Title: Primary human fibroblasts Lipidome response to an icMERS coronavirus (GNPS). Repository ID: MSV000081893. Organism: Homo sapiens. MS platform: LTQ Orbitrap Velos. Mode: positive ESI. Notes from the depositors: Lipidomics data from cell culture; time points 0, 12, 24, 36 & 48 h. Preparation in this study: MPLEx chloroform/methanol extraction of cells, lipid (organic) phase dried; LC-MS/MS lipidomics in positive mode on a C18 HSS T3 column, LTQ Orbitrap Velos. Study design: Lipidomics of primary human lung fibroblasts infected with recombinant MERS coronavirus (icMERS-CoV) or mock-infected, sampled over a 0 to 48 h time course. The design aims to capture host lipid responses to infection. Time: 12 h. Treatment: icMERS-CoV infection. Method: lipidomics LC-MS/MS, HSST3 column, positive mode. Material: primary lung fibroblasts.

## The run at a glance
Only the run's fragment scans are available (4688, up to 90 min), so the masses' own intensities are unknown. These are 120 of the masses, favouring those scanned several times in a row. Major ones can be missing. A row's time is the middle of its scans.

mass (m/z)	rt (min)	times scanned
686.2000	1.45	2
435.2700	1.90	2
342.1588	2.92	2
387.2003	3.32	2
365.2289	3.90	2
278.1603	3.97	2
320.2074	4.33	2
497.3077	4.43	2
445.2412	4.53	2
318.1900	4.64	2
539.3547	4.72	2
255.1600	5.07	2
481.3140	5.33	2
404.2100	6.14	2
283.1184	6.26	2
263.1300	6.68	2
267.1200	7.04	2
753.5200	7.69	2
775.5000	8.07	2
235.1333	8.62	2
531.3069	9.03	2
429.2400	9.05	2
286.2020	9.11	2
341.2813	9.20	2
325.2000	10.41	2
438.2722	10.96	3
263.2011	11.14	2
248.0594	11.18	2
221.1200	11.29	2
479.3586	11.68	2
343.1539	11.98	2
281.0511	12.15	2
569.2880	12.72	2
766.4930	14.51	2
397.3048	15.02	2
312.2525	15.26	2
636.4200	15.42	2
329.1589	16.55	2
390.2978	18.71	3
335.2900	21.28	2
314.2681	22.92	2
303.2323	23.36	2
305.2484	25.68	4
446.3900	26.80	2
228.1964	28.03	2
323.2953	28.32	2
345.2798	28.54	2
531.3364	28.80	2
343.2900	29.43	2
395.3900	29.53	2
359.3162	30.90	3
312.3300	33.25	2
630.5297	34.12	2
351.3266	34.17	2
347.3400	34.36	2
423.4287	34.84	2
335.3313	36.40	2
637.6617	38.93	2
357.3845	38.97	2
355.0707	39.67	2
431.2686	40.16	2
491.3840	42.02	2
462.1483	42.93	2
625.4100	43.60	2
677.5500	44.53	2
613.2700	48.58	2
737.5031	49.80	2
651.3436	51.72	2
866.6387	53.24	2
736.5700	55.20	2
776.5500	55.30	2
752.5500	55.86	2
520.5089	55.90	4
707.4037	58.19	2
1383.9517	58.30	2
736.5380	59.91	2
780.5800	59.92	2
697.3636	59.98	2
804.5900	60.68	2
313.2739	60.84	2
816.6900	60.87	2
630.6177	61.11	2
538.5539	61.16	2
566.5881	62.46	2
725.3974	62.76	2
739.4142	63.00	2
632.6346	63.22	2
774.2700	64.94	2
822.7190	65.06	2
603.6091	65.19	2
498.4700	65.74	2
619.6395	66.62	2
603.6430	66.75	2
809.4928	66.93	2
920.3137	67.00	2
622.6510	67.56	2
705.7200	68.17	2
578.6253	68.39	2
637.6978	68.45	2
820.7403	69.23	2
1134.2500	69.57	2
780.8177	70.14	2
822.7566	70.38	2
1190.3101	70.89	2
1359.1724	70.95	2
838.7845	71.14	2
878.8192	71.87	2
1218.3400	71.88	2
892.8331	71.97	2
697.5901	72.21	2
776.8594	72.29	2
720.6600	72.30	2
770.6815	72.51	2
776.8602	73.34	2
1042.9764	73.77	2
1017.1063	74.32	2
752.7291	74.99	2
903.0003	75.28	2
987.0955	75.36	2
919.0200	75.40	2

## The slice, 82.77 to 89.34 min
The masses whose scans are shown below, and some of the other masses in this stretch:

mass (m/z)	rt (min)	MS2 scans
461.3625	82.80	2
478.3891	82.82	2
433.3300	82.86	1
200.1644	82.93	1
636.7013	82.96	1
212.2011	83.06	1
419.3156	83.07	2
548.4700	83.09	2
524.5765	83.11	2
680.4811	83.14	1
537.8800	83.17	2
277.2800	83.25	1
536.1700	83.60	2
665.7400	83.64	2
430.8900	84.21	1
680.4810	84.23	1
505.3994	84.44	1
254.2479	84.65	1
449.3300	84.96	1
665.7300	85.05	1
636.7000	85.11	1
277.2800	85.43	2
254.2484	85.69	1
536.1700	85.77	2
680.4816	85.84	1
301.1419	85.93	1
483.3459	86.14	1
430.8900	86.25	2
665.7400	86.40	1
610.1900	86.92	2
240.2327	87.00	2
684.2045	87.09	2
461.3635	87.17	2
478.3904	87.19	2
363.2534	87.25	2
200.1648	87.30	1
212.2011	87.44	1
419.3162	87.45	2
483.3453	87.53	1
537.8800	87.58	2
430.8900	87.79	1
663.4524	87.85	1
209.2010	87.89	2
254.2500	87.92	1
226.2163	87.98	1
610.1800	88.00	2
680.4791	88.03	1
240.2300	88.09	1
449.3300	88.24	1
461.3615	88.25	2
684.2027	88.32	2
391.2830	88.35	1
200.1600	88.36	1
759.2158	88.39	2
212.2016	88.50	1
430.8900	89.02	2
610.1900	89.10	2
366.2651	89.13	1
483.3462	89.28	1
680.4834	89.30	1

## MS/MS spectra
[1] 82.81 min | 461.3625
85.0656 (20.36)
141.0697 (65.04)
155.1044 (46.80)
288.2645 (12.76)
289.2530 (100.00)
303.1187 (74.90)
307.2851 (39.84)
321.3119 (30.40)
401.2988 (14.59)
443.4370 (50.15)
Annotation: Composition C29H49O4+; not identified further. A better scan would help confirm this.

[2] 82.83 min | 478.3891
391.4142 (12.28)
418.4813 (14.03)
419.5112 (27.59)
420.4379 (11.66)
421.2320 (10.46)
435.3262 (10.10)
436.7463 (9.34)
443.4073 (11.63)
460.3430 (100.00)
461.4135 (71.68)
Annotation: Best ion formula, uncertain: C29H52NO4+. A better scan would help confirm this. Much of the strong signal is not assigned to this ion.

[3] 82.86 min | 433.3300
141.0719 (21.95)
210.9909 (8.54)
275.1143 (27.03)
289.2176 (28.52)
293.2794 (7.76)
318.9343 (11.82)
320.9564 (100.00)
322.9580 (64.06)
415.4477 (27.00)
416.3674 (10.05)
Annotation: Best ion formula, uncertain: C27H45O4+. A better scan would help confirm this. Much of the strong signal is not assigned to this ion.

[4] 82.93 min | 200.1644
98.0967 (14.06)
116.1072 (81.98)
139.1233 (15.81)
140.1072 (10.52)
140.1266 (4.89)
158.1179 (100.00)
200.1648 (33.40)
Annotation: Ion C11H22NO2+, likely [M+H]+ of C11H21NO2; structure open.
Annotated peaks:
  200.1648 C11H22NO2+ (precursor)
  158.1179 C8H16NO2+ (C3H6 lost)
  140.1072 C8H14NO+ (C3H8O lost)
  116.1072 C6H14NO+ (C5H8O lost)
  98.0967 C6H12N+ (C5H10O2 lost)

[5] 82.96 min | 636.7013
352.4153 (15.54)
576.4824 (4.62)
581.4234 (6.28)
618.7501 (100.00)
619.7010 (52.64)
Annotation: Best ion formula, uncertain: C43H90NO+.

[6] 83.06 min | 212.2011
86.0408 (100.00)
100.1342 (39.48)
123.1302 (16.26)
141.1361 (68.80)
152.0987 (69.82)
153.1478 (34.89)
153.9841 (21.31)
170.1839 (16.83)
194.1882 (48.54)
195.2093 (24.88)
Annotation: Best ion formula, uncertain: C13H26NO+. A better scan would help confirm this. Much of the strong signal is not assigned to this ion.

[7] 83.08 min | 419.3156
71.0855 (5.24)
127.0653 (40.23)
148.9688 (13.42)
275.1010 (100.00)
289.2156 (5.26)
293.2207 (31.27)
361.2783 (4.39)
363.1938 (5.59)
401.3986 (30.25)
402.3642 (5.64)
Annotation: Best ion formula, uncertain: C26H43O4+. A better scan would help confirm this. Much of the strong signal is not assigned to this ion.

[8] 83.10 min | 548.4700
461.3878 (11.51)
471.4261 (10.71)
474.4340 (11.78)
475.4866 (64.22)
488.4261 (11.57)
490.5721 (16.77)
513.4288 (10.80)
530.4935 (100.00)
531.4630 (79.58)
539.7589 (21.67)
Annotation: Best ion formula, uncertain: C34H62NO4+. A better scan would help confirm this.

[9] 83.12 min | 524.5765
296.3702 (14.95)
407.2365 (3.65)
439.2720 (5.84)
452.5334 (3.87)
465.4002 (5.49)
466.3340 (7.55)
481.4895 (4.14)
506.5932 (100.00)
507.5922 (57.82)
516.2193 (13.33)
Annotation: Likely inorganic or metal-containing ion.

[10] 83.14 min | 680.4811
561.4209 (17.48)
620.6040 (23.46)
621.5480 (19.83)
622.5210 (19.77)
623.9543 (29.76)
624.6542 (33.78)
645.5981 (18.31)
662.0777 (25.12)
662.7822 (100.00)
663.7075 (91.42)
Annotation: Best ion formula, uncertain: C42H67NO4P+. Another ion of the same compound would help confirm this.

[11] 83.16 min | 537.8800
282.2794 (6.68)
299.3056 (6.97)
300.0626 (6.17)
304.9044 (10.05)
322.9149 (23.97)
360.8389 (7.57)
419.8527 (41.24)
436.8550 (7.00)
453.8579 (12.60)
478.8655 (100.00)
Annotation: Likely inorganic or metal-containing ion.

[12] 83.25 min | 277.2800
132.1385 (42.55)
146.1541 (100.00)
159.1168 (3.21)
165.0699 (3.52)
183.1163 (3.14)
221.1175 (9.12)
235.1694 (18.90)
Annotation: No confident formula. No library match.

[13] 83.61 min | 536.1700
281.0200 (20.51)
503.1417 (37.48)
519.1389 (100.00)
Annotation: Likely siloxane background ion. A better scan would help confirm this.

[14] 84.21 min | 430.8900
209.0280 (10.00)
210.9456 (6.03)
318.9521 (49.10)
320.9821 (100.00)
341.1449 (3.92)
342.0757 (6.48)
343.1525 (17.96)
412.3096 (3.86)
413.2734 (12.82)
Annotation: Likely inorganic or metal-containing ion. A better scan would help confirm this.

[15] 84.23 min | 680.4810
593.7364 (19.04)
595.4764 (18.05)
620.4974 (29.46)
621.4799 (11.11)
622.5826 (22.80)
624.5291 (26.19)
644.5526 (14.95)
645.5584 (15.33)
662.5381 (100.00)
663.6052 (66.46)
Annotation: Best ion formula, uncertain: C42H67NO4P+. Another ion of the same compound would help confirm this.

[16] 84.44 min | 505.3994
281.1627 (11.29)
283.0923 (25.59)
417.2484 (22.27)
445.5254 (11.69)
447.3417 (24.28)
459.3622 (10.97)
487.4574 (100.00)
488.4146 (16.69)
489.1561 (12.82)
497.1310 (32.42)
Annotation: Best ion formula, uncertain: C30H53N2O4+. A better scan would help confirm this. Much of the strong signal is not assigned to this ion.

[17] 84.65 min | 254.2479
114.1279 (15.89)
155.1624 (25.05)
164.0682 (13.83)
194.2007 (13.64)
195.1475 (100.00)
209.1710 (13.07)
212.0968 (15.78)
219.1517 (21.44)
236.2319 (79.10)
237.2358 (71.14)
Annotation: Best ion formula, uncertain: C16H32NO+. A better scan would help confirm this. Much of the strong signal is not assigned to this ion.

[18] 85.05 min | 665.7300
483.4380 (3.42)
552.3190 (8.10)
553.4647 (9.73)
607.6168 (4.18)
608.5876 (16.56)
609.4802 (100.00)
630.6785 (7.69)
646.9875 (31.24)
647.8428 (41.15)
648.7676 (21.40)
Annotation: Likely inorganic or metal-containing ion. A better scan would help confirm this.

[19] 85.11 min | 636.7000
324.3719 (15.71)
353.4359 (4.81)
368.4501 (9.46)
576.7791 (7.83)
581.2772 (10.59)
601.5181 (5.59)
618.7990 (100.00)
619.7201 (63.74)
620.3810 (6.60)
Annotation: Likely inorganic or metal-containing ion.

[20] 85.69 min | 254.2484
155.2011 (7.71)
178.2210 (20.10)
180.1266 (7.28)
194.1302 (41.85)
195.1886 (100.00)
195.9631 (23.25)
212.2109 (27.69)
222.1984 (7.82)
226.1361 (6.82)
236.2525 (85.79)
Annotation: Best ion formula, uncertain: C16H32NO+. A better scan would help confirm this. Much of the strong signal is not assigned to this ion.

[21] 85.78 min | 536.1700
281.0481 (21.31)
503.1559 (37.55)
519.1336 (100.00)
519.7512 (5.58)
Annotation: Likely siloxane background ion. A better scan would help confirm this.

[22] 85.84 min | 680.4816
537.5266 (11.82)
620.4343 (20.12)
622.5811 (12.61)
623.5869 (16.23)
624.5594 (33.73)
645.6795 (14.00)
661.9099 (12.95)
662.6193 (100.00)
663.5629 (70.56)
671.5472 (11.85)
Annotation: Best ion formula, uncertain: C42H67NO4P+. Another ion of the same compound would help confirm this.

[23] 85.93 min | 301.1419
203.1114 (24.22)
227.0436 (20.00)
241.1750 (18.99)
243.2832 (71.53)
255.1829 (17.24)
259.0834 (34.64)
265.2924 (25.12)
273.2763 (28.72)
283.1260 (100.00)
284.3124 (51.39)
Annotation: Composition C16H22NaO4+; not identified further. Another ion of the same compound would help confirm this.

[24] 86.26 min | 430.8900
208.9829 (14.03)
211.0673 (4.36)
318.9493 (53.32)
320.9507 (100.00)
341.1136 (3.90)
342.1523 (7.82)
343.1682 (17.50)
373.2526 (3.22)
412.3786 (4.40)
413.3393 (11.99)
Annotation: Likely inorganic or metal-containing ion. A better scan would help confirm this.

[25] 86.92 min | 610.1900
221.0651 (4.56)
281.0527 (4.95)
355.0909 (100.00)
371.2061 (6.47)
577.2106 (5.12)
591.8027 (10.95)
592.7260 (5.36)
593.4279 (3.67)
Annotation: Likely siloxane background ion. A better scan would help confirm this.

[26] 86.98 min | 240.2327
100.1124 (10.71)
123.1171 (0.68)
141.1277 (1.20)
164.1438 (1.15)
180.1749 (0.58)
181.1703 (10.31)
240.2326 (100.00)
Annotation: Best ion formula, uncertain: C15H30NO+.
Annotated peaks:
  240.2326 C15H30NO+ (precursor)
  180.1749 C12H22N+ (C3H8O lost)
  141.1277 C9H17O+ (C6H13N lost)
  123.1171 C9H15+ (C6H15NO lost)
  100.1124 C6H14N+ (C9H16O lost)

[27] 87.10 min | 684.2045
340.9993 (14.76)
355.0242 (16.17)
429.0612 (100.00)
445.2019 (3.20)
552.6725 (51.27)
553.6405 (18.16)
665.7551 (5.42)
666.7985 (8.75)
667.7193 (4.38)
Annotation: Likely siloxane background ion. A better scan would help confirm this.

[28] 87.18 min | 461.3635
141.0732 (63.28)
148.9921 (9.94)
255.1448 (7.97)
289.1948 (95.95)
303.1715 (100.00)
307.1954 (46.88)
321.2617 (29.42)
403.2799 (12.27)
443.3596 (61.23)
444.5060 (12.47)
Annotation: Best ion formula, uncertain: C29H49O4+. A better scan would help confirm this. Much of the strong signal is not assigned to this ion.

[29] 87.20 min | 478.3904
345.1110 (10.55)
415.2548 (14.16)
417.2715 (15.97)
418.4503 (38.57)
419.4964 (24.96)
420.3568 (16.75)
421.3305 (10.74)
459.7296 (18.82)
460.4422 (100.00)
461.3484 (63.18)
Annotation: Best ion formula, uncertain: C29H52NO4+. A better scan would help confirm this.

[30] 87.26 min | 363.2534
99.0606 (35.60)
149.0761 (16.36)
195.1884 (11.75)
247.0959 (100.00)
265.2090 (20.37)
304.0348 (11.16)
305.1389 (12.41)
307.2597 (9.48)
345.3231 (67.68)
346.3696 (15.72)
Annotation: Composition C22H35O4+; not identified further. A better scan would help confirm this. Much of the strong signal is not assigned to this ion.

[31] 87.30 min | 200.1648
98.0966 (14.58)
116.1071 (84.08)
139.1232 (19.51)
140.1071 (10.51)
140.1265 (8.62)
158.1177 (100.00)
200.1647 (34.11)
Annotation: Ion C11H22NO2+, likely [M+H]+ of C11H21NO2; structure open.
Annotated peaks:
  200.1647 C11H22NO2+ (precursor)
  158.1177 C8H16NO2+ (C3H6 lost)
  140.1071 C8H14NO+ (C3H8O lost)
  116.1071 C6H14NO+ (C5H8O lost)
  98.0966 C6H12N+ (C5H10O2 lost)

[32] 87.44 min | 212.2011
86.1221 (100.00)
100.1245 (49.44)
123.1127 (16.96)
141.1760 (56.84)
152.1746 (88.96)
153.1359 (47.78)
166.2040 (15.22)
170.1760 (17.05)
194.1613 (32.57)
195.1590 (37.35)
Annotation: Best ion formula, uncertain: C13H26NO+. A better scan would help confirm this. Much of the strong signal is not assigned to this ion.

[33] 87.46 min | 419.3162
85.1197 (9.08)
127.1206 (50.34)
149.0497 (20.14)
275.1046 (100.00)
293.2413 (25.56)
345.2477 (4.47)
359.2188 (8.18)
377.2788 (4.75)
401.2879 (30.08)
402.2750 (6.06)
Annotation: Best ion formula, uncertain: C26H43O4+. A better scan would help confirm this. Much of the strong signal is not assigned to this ion.

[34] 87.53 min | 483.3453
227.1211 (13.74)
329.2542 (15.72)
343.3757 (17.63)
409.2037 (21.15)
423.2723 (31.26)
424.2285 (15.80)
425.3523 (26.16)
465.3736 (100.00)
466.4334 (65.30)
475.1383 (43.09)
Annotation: Best ion formula, uncertain: C29H48NaO4+. Another ion of the same compound would help confirm this.

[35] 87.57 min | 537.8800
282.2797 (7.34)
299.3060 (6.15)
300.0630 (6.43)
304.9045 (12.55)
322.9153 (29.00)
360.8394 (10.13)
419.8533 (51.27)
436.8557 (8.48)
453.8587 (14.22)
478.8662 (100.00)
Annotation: Likely inorganic or metal-containing ion.

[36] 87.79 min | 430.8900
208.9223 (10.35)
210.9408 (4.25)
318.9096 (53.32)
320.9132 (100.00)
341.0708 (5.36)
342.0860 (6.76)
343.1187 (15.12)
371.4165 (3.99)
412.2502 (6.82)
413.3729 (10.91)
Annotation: Likely inorganic or metal-containing ion. A better scan would help confirm this.

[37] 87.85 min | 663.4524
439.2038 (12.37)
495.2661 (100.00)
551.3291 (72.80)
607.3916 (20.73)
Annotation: [M+H]+ of C42H63O4P; probably Tris(2,4-di-tert-butylphenyl)phosphate, CC(C)(C)c1ccc(OP(=O)(Oc2ccc(C(C)(C)C)cc2C(C)(C)C)Oc2ccc(C(C)(C)C)cc2C(C)(C)C)c(C(C)(C)C)c1 or a near isomer.
Possible structures for C42H63O4P [M+H]+ (probability):
  Tris(2,4-di-tert-butylphenyl)phosphate, CC(C)(C)c1ccc(OP(=O)(Oc2ccc(C(C)(C)C)cc2C(C)(C)C)Oc2ccc(C(C)(C)C)cc2C(C)(C)C)c(C(C)(C)C)c1 (49%)
  tris(3,5-ditert-butylphenyl) phosphate, CC(C)(C)c1cc(OP(=O)(Oc2cc(C(C)(C)C)cc(C(C)(C)C)c2)Oc2cc(C(C)(C)C)cc(C(C)(C)C)c2)cc(C(C)(C)C)c1 (4%)
  other (47%)
Annotated peaks:
  607.3916 C38H56O4P+ (C4H8 lost)
  551.3291 C34H48O4P+ (C8H16 lost)
  495.2661 C30H40O4P+ (C12H24 lost)
  439.2038 C26H32O4P+

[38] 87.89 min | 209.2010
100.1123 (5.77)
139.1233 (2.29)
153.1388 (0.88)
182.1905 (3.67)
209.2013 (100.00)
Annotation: Ion C13H25N2+, likely [M+H]+ of C13H24N2; structure open.
Annotated peaks:
  209.2013 C13H25N2+ (precursor)
  182.1905 C12H24N+ (HCN lost)
  153.1388 C9H17N2+ (C4H8 lost)
  139.1233 C8H15N2+ (C5H10 lost)
  100.1123 C6H14N+ (C7H11N lost)

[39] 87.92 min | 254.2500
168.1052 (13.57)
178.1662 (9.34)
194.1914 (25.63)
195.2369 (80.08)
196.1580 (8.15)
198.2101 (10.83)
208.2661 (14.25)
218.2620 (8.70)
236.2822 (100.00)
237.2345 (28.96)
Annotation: Best ion formula, uncertain: C16H32NO+. A better scan would help confirm this. Much of the strong signal is not assigned to this ion.

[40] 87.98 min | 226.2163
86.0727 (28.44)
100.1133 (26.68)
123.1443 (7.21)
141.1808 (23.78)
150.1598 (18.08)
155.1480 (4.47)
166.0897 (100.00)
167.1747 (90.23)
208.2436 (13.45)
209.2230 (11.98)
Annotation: Best ion formula, uncertain: C14H28NO+. A better scan would help confirm this. Much of the strong signal is not assigned to this ion.

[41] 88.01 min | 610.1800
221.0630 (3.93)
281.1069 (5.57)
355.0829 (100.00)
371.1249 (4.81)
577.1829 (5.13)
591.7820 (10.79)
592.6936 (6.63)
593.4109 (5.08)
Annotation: Likely siloxane background ion. A better scan would help confirm this.

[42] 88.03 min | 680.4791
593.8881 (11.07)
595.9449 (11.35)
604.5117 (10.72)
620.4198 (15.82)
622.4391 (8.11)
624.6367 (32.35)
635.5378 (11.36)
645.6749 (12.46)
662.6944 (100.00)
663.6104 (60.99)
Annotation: Best ion formula, uncertain: C42H67NO4P+. Another ion of the same compound would help confirm this. Much of the strong signal is not assigned to this ion.

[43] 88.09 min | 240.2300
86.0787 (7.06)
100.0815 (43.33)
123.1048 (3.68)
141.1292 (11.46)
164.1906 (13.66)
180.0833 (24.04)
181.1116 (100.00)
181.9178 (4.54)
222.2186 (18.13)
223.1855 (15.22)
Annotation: Best ion formula, uncertain: C15H30NO+. A better scan would help confirm this. Much of the strong signal is not assigned to this ion.

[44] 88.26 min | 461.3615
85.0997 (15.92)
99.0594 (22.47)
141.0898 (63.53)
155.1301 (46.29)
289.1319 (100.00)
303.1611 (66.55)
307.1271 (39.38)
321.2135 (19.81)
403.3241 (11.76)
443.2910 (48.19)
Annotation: Best ion formula, uncertain: C29H49O4+. A better scan would help confirm this. Much of the strong signal is not assigned to this ion.

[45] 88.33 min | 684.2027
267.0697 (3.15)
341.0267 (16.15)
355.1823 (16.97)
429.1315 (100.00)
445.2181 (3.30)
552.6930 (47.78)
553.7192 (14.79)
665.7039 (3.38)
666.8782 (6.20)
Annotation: Likely siloxane background ion. A better scan would help confirm this.

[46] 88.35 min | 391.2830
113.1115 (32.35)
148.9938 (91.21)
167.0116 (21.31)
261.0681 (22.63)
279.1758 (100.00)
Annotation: Best ion formula, uncertain: C24H39O4+. A better scan would help confirm this. Much of the strong signal is not assigned to this ion.

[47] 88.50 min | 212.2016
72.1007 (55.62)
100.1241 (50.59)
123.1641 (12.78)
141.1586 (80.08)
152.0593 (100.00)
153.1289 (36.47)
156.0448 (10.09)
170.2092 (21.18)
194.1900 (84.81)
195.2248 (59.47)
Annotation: Best ion formula, uncertain: C13H26NO+. Much of the strong signal is not assigned to this ion.

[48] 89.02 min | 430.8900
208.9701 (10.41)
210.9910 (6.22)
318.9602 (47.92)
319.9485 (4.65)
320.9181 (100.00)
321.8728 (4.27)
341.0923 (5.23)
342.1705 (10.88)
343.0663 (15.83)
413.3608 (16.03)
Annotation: Likely inorganic or metal-containing ion. A better scan would help confirm this.

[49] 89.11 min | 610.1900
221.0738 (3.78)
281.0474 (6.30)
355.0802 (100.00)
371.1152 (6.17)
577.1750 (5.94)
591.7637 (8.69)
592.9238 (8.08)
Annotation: Likely siloxane background ion. A better scan would help confirm this.

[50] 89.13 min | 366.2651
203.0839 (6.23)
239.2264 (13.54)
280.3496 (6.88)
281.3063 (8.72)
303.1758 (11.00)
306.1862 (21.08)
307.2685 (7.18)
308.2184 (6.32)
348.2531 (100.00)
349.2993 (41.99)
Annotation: Best ion formula, uncertain: C21H36NO4+.
Annotated peaks:
  348.2531 C21H34NO3+ (H2O lost)

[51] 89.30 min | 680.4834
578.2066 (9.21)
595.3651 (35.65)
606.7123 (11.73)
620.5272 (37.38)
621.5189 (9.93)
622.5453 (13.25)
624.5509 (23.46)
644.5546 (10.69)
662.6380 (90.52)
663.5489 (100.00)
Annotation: Best ion formula, uncertain: C42H67NO4P+. Another ion of the same compound would help confirm this. Much of the strong signal is not assigned to this ion.

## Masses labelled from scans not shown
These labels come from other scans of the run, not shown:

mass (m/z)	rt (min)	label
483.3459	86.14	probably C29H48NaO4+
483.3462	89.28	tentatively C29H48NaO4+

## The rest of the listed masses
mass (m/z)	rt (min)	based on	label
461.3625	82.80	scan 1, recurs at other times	probably C29H49O4+ (perhaps background, or a peak's tail)
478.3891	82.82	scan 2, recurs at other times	tentatively C29H52NO4+ (the spectrum may be mixed) (perhaps background, or a peak's tail)
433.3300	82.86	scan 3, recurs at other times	tentatively C27H45O4+ (the spectrum may be mixed) (perhaps background, or a peak's tail)
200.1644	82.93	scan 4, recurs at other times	probably C11H21NO2 [M+H]+ (perhaps background, or a peak's tail)
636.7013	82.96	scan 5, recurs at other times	tentatively C43H90NO+ (perhaps background, or a peak's tail)
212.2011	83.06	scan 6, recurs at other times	tentatively C13H26NO+ (the spectrum may be mixed) (perhaps background, or a peak's tail)
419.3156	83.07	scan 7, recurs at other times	tentatively C26H43O4+ (the spectrum may be mixed) (perhaps background, or a peak's tail)
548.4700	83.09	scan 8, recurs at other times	tentatively C34H62NO4+ (perhaps background, or a peak's tail)
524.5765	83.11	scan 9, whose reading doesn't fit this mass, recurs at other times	unknown (perhaps background, or a peak's tail)
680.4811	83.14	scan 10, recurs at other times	tentatively C42H67NO4P+ (perhaps background, or a peak's tail)
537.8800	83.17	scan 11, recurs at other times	probably an inorganic or metal-containing ion (perhaps background, or a peak's tail)
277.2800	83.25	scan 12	unknown
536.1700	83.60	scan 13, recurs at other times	probably a siloxane background ion (perhaps background, or a peak's tail)
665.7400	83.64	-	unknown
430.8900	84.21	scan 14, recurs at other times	probably an inorganic or metal-containing ion (perhaps background, or a peak's tail)
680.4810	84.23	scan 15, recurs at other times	tentatively C42H67NO4P+ (perhaps background, or a peak's tail)
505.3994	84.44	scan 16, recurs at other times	tentatively C30H53N2O4+ (the spectrum may be mixed) (perhaps background, or a peak's tail)
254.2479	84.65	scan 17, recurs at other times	tentatively C16H32NO+ (the spectrum may be mixed) (perhaps background, or a peak's tail)
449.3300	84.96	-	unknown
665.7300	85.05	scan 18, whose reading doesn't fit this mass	unknown
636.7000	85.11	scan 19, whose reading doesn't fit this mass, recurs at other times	unknown (perhaps background, or a peak's tail)
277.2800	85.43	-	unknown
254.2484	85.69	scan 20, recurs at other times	tentatively C16H32NO+ (the spectrum may be mixed) (perhaps background, or a peak's tail)
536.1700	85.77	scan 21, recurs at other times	probably a siloxane background ion (perhaps background, or a peak's tail)
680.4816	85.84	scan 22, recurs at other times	tentatively C42H67NO4P+ (perhaps background, or a peak's tail)
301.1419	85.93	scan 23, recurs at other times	probably C16H22NaO4+ (perhaps background, or a peak's tail)
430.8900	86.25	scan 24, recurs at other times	probably an inorganic or metal-containing ion (perhaps background, or a peak's tail)
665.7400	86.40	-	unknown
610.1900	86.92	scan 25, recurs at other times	probably a siloxane background ion (perhaps background, or a peak's tail)
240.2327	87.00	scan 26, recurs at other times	tentatively C15H30NO+ (perhaps background, or a peak's tail)
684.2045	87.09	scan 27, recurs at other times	probably a siloxane background ion (perhaps background, or a peak's tail)
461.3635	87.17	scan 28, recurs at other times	tentatively C29H49O4+ (the spectrum may be mixed) (perhaps background, or a peak's tail)
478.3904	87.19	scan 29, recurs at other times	tentatively C29H52NO4+ (perhaps background, or a peak's tail)
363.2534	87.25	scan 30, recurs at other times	probably C22H35O4+ (the spectrum may be mixed) (perhaps background, or a peak's tail)
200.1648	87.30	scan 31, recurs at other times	probably C11H21NO2 [M+H]+ (perhaps background, or a peak's tail)
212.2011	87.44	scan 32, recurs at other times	tentatively C13H26NO+ (the spectrum may be mixed) (perhaps background, or a peak's tail)
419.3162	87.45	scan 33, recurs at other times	tentatively C26H43O4+ (the spectrum may be mixed) (perhaps background, or a peak's tail)
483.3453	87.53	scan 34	tentatively C29H48NaO4+
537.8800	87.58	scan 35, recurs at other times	probably an inorganic or metal-containing ion (perhaps background, or a peak's tail)
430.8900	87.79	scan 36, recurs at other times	probably an inorganic or metal-containing ion (perhaps background, or a peak's tail)
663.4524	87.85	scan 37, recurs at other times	likely Tris(2,4-di-tert-butylphenyl)phosphate or an isomer, C42H63O4P [M+H]+, usually a lab contaminant (perhaps background, or a peak's tail)
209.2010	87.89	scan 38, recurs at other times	probably C13H24N2 [M+H]+ (perhaps background, or a peak's tail)
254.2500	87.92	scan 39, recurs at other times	tentatively C16H32NO+ (the spectrum may be mixed) (perhaps background, or a peak's tail)
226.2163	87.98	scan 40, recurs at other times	tentatively C14H28NO+ (the spectrum may be mixed) (perhaps background, or a peak's tail)
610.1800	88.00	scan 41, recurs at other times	probably a siloxane background ion (perhaps background, or a peak's tail)
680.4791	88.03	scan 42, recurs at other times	tentatively C42H67NO4P+ (the spectrum may be mixed) (perhaps background, or a peak's tail)
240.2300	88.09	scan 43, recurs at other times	tentatively C15H30NO+ (the spectrum may be mixed) (perhaps background, or a peak's tail)
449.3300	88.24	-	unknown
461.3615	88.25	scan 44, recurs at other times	tentatively C29H49O4+ (the spectrum may be mixed) (perhaps background, or a peak's tail)
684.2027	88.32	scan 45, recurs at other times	probably a siloxane background ion (perhaps background, or a peak's tail)
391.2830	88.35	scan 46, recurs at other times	tentatively C24H39O4+ (the spectrum may be mixed) (perhaps background, or a peak's tail)
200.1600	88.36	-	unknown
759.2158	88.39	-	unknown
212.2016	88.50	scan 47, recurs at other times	tentatively C13H26NO+ (the spectrum may be mixed) (perhaps background, or a peak's tail)
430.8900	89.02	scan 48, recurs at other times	probably an inorganic or metal-containing ion (perhaps background, or a peak's tail)
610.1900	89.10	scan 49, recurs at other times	probably a siloxane background ion (perhaps background, or a peak's tail)
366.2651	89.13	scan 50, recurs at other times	tentatively C21H36NO4+ (perhaps background, or a peak's tail)
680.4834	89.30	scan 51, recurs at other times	tentatively C42H67NO4P+ (the spectrum may be mixed) (perhaps background, or a peak's tail)